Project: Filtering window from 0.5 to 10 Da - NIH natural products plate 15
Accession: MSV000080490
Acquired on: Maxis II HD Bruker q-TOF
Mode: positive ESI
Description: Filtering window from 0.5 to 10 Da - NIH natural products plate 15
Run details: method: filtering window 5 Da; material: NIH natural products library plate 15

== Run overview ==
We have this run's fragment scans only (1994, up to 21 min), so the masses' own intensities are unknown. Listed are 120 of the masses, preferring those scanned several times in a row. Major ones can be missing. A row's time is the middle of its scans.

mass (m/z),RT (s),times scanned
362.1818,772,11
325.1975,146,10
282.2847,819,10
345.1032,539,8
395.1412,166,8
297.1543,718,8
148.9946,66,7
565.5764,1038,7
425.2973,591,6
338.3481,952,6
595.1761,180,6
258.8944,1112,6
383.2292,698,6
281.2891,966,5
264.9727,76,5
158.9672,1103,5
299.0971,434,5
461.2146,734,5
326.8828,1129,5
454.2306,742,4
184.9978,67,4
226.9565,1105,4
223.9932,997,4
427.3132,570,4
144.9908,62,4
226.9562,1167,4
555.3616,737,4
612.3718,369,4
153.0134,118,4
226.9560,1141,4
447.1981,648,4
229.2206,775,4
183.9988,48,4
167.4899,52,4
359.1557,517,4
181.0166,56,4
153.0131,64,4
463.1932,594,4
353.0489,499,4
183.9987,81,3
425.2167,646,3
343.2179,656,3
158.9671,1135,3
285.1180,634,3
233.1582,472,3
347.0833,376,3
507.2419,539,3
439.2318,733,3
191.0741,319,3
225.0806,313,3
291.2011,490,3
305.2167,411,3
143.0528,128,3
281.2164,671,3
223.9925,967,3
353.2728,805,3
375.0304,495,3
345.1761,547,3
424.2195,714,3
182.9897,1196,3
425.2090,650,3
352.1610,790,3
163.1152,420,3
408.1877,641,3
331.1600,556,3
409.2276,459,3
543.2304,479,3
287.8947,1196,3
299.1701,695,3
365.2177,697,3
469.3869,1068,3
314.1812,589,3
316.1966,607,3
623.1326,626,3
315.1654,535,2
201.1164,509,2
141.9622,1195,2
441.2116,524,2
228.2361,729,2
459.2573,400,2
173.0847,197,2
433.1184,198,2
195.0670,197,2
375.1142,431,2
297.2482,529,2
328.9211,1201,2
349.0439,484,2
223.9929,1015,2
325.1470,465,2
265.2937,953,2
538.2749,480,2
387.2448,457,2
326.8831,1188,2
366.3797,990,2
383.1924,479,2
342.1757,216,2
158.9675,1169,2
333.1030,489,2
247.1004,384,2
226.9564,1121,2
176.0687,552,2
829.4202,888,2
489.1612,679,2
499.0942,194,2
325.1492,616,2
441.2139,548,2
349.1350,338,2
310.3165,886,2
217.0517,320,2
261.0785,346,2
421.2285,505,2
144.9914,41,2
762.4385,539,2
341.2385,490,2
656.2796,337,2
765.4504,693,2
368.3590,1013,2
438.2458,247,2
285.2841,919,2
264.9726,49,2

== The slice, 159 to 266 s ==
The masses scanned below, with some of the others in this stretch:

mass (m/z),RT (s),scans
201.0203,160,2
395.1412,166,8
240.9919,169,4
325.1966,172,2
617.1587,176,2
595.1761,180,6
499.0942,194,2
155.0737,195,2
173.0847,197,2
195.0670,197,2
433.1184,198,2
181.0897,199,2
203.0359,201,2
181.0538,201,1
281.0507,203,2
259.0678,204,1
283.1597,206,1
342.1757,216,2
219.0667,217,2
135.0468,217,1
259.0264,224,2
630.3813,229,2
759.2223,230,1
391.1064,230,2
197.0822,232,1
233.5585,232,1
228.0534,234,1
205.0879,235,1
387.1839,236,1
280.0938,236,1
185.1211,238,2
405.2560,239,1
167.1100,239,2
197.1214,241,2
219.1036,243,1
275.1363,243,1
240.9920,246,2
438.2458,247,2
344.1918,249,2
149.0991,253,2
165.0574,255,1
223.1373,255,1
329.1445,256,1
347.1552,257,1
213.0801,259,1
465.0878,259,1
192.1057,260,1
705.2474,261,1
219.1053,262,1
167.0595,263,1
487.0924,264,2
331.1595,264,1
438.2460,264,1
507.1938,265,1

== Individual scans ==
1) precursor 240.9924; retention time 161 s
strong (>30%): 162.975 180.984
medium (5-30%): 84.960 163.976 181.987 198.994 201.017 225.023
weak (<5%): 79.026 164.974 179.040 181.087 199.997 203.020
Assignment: Likely inorganic or metal-containing ion.

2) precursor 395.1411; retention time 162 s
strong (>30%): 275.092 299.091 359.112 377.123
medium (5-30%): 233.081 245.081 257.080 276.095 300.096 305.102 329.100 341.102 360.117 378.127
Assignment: Likely metal adduct ion. This scan alone may not settle the call.

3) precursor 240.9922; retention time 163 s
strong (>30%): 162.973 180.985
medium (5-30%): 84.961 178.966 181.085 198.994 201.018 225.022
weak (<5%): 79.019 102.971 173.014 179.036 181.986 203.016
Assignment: Likely inorganic or metal-containing ion.

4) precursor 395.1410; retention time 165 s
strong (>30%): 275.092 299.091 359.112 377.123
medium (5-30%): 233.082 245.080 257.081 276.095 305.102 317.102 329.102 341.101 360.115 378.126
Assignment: Likely metal adduct ion.

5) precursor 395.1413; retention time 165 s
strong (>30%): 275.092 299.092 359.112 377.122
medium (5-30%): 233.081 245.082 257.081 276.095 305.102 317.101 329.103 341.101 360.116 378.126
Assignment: Likely metal adduct ion.

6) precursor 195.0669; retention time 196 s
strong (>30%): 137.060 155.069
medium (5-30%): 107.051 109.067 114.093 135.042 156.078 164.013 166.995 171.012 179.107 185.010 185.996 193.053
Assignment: Precursor loses C3H2O3 to 109.067.

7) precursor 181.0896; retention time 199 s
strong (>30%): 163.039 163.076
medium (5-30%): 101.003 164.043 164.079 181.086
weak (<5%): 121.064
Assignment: Ion C10H13O3+, likely [M+H]+ of C10H12O3; structure open.
Assigned peaks: 181.086 precursor | 163.076 C10H11O2+ loss of H2O

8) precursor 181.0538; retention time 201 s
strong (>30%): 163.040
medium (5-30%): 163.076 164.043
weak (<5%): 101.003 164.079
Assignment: Likely calcium adduct ion: CaC6H11N3O+.

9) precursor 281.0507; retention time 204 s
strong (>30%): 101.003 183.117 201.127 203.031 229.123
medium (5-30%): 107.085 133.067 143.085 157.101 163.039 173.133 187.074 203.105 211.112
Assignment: Unassigned.

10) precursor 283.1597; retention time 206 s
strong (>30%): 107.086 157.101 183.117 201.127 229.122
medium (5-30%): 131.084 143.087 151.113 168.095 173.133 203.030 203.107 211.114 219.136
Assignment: Low-mass fragments fit 173.133 C13H17+, 151.113 C10H15O+.

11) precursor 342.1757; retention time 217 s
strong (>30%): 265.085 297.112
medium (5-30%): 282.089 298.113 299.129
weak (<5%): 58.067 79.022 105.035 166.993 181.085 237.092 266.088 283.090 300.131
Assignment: Tentative composition C20H24NO4+.
Assigned peaks: 299.129 C18H19O4+ loss of C2H5N | 297.112 C18H17O4+ loss of C2H7N | 265.085 C17H13O3+

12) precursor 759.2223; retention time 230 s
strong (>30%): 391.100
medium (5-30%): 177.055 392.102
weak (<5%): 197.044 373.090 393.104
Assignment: Ion formula C34H40NaO18+; adduct and structure open.
Assigned peaks: 177.055 C10H9O3+
Ranked candidates for C17H20O9 [2M+Na]+: 4-Feruloylquinic acid, COc1cc(C=CC(=O)OC2C(O)CC(O)(C(=O)O)CC2O)ccc1O, p=26% | COc1ccc(C=CC(=O)OC2C(O)CC(O)(C(=O)O)CC2O)cc1O, p=16% | COc1ccc(C=CC(=O)OC2CC(O)(C(=O)O)CC(O)C2O)cc1O, p=9% | other, p=49%

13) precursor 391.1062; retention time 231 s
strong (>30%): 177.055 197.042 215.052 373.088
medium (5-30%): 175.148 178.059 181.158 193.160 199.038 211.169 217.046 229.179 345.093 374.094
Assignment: [M+Na]+ of C17H20O9; a weak lead is 3-O-Feruloylquinic acid, COc1cc(C=CC(=O)OC2CC(O)(C(=O)O)CC(O)C2O)ccc1O or something close to it.
Assigned peaks: 373.088 C17H18NaO8+ loss of H2O | 345.093 C16H18NaO7+ loss of CH2O2 | 217.046 C10H10NaO4+ loss of C7H10O5 | 215.052 C7H12NaO6+ loss of C10H8O3 | 197.042 C7H10NaO5+ loss of C10H10O4 | 177.055 C10H9O3+ | 175.148 C13H19+

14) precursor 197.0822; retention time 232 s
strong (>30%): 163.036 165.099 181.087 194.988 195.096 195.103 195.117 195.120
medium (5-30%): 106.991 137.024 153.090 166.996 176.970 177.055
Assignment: No annotation.

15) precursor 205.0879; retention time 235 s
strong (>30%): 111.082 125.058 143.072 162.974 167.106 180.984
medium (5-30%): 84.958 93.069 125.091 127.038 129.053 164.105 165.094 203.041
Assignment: Low-mass fragments fit 111.082 C7H11O+.

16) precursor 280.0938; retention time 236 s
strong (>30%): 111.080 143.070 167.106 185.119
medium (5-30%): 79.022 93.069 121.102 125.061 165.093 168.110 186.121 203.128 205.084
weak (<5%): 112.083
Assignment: Low-mass fragments fit 125.061 C7H9O2+, 121.102 C9H13+.

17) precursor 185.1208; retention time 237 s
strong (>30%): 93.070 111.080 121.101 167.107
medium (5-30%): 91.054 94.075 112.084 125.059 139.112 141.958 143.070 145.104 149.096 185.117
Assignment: Ion C10H17O3+, likely [M+H]+ of C10H16O3; structure open.
Assigned peaks: 185.117 precursor | 167.107 C10H15O2+ loss of H2O | 149.096 C10H13O+ loss of 2 H2O | 143.070 C7H11O3+ loss of C3H6 | 139.112 C9H15O+ loss of CH2O2 | 125.059 C7H9O2+ loss of C3H8O | 121.101 C9H13+ loss of CH2O2 + H2O | 111.080 C7H11O+ loss of C3H6O2 | 93.070 C7H9+ loss of C3H8O3 | 91.054 C7H7+

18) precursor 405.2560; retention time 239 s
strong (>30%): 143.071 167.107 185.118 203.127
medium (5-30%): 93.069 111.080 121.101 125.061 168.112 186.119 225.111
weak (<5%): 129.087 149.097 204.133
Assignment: Candidate ion formulas, none certain: C18H37N4O4S+, score 0.09.

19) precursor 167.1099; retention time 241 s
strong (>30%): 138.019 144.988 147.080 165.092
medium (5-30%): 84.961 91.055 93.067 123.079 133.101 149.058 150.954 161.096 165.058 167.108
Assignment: Appears at about the same time as scan 17, and together they fit one molecule, C10H16O3, as [M+H]+ there and [M+H-H2O]+ here. Without that clue: No annotation.

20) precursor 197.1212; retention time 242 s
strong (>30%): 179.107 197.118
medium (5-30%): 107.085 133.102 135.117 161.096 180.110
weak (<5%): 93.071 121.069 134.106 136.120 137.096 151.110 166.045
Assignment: Ion C11H17O3+, likely [M+H]+ of C11H16O3; structure open.
Assigned peaks: 197.118 precursor | 179.107 C11H15O2+ loss of H2O | 161.096 C11H13O+ loss of 2 H2O | 135.117 C10H15+ loss of CH2O3 | 133.102 C10H13+ loss of CH2O2 + H2O | 107.085 C8H11+ loss of C3H6O3
Ranked candidates for C11H16O3 [M+H]+: Loliolide, CC1(C)CC(O)CC2(C)OC(=O)C=C12, p=29% | other, p=71%

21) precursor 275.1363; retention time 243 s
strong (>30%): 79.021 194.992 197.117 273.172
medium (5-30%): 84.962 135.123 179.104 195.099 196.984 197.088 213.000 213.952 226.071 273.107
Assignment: Precursor loses C6H6 to 197.088.

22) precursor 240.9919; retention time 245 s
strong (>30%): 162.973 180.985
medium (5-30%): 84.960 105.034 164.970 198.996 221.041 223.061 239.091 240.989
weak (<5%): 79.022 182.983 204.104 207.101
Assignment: Likely inorganic or metal-containing ion.

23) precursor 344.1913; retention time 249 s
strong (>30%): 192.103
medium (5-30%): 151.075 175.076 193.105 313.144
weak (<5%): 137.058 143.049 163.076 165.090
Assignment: Tentative composition C20H26NO4+.
Assigned peaks: 313.144 C19H21O4+ loss of CH5N | 192.103 C11H14NO2+ loss of C9H12O2 | 175.076 C11H11O2+ loss of C9H15NO2 | 151.075 C9H11O2+ loss of C11H15NO2

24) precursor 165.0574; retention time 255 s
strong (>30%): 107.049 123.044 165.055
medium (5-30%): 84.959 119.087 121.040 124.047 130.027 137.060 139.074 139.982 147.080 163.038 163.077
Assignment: Tentative composition C9H9O3+.
Assigned peaks: 165.055 precursor | 137.060 C8H9O2+ loss of CO | 123.044 C7H7O2+ loss of C2H2O | 107.049 C7H7O+ loss of C2H2O2

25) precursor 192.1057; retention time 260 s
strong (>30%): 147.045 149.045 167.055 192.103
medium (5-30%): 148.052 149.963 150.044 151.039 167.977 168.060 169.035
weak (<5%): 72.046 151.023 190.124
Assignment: Likely aluminium adduct ion: AlC7H16N3Na+.

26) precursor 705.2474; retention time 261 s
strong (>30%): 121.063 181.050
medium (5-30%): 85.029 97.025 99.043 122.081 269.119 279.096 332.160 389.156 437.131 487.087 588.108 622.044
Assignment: Low-mass fragments fit 122.081 C4H12NO3+, 85.029 C4H5O2+.

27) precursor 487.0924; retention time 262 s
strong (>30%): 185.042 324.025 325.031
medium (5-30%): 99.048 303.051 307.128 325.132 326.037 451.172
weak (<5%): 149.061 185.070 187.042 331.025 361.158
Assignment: [M+Na]+ of C21H20O12; a weak lead is Hyperoside, O=c1c(OC2OC(CO)C(O)C(O)C2O)c(-c2ccc(O)c(O)c2)oc2cc(O)cc(O)c12 or something close to it.
Assigned peaks: 325.031 C15H10NaO7+ loss of C6H10O5 | 185.042 C6H10NaO5+

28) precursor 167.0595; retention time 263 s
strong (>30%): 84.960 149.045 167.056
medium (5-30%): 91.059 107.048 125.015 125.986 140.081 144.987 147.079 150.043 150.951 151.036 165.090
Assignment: Likely siloxane background ion. This scan alone may not settle the call.

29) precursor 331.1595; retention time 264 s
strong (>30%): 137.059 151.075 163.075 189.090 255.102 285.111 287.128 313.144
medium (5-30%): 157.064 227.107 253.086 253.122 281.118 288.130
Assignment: Ion C19H23O5+, likely [M+H]+ of C19H22O5; structure open.
Assigned peaks: 313.144 C19H21O4+ loss of H2O | 287.128 C17H19O4+ loss of C2H4O | 285.111 C17H17O4+ loss of C2H6O | 281.118 C18H17O3+ | 255.102 C16H15O3+ loss of C3H8O2 | 253.122 C17H17O2+ loss of C2H6O3 | 253.086 C16H13O3+ | 227.107 C15H15O2+ loss of C4H8O3 | 189.090 C12H13O2+ loss of C7H10O3 | 163.075 C10H11O2+ loss of C9H12O3 | 157.064 C11H9O+ loss of C8H14O4 | 151.075 C9H11O2+ loss of C10H12O3 | 137.059 C8H9O2+ loss of C11H14O3

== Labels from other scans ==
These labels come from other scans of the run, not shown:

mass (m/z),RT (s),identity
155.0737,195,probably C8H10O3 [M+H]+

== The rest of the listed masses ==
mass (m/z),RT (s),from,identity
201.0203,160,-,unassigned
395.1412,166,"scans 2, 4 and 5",probably a metal adduct ion
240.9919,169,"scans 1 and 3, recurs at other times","probably an inorganic or metal-containing ion (perhaps background, or a peak's tail)"
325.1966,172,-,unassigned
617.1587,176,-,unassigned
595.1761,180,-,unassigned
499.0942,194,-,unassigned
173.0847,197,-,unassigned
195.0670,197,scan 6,unassigned
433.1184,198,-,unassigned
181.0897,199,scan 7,probably C10H12O3 [M+H]+
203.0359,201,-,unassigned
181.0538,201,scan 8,probably a calcium adduct ion
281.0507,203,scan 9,unassigned
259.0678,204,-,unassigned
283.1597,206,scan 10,unassigned
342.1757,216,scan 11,tentatively C20H24NO4+
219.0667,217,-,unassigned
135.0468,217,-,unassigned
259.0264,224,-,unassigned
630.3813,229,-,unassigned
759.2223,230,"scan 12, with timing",probably [2M+Na]+ of the molecule that gives 391.1064 (tentatively 3-O-Feruloylquinic acid or an isomer)
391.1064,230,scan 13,"tentatively 3-O-Feruloylquinic acid or an isomer, C17H20O9 [M+Na]+"
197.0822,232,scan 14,unassigned
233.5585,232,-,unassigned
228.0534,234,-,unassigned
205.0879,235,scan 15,unassigned
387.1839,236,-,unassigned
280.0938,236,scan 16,unassigned
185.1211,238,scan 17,probably C10H16O3 [M+H]+
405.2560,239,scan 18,unassigned
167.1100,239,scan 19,unassigned
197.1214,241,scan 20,probably C11H16O3 [M+H]+
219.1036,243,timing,probably [M+Na]+ of the molecule that gives 197.1214 (C11H16O3)
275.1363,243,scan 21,unassigned
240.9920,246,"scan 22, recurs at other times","probably an inorganic or metal-containing ion (perhaps background, or a peak's tail)"
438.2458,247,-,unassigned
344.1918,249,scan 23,tentatively C20H26NO4+
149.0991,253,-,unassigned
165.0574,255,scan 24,tentatively C9H9O3+
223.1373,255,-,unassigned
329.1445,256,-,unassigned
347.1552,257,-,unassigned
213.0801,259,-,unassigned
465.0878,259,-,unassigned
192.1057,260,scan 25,probably an aluminium adduct ion
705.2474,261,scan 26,unassigned
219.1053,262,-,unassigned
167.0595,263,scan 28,probably a siloxane background ion
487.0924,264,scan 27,"tentatively Hyperoside or an isomer, C21H20O12 [M+Na]+"
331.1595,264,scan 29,probably C19H22O5 [M+H]+
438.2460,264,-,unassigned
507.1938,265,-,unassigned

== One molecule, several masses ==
- At 230 s, 2 masses probably come from one molecule, tentatively 3-O-Feruloylquinic acid or an isomer (C17H20O9): 391.1064 [M+Na]+ and 759.2223 [2M+Na]+.
- At 241 s, 2 masses probably come from one molecule, C11H16O3: 197.1214 [M+H]+ and 219.1036 [M+Na]+.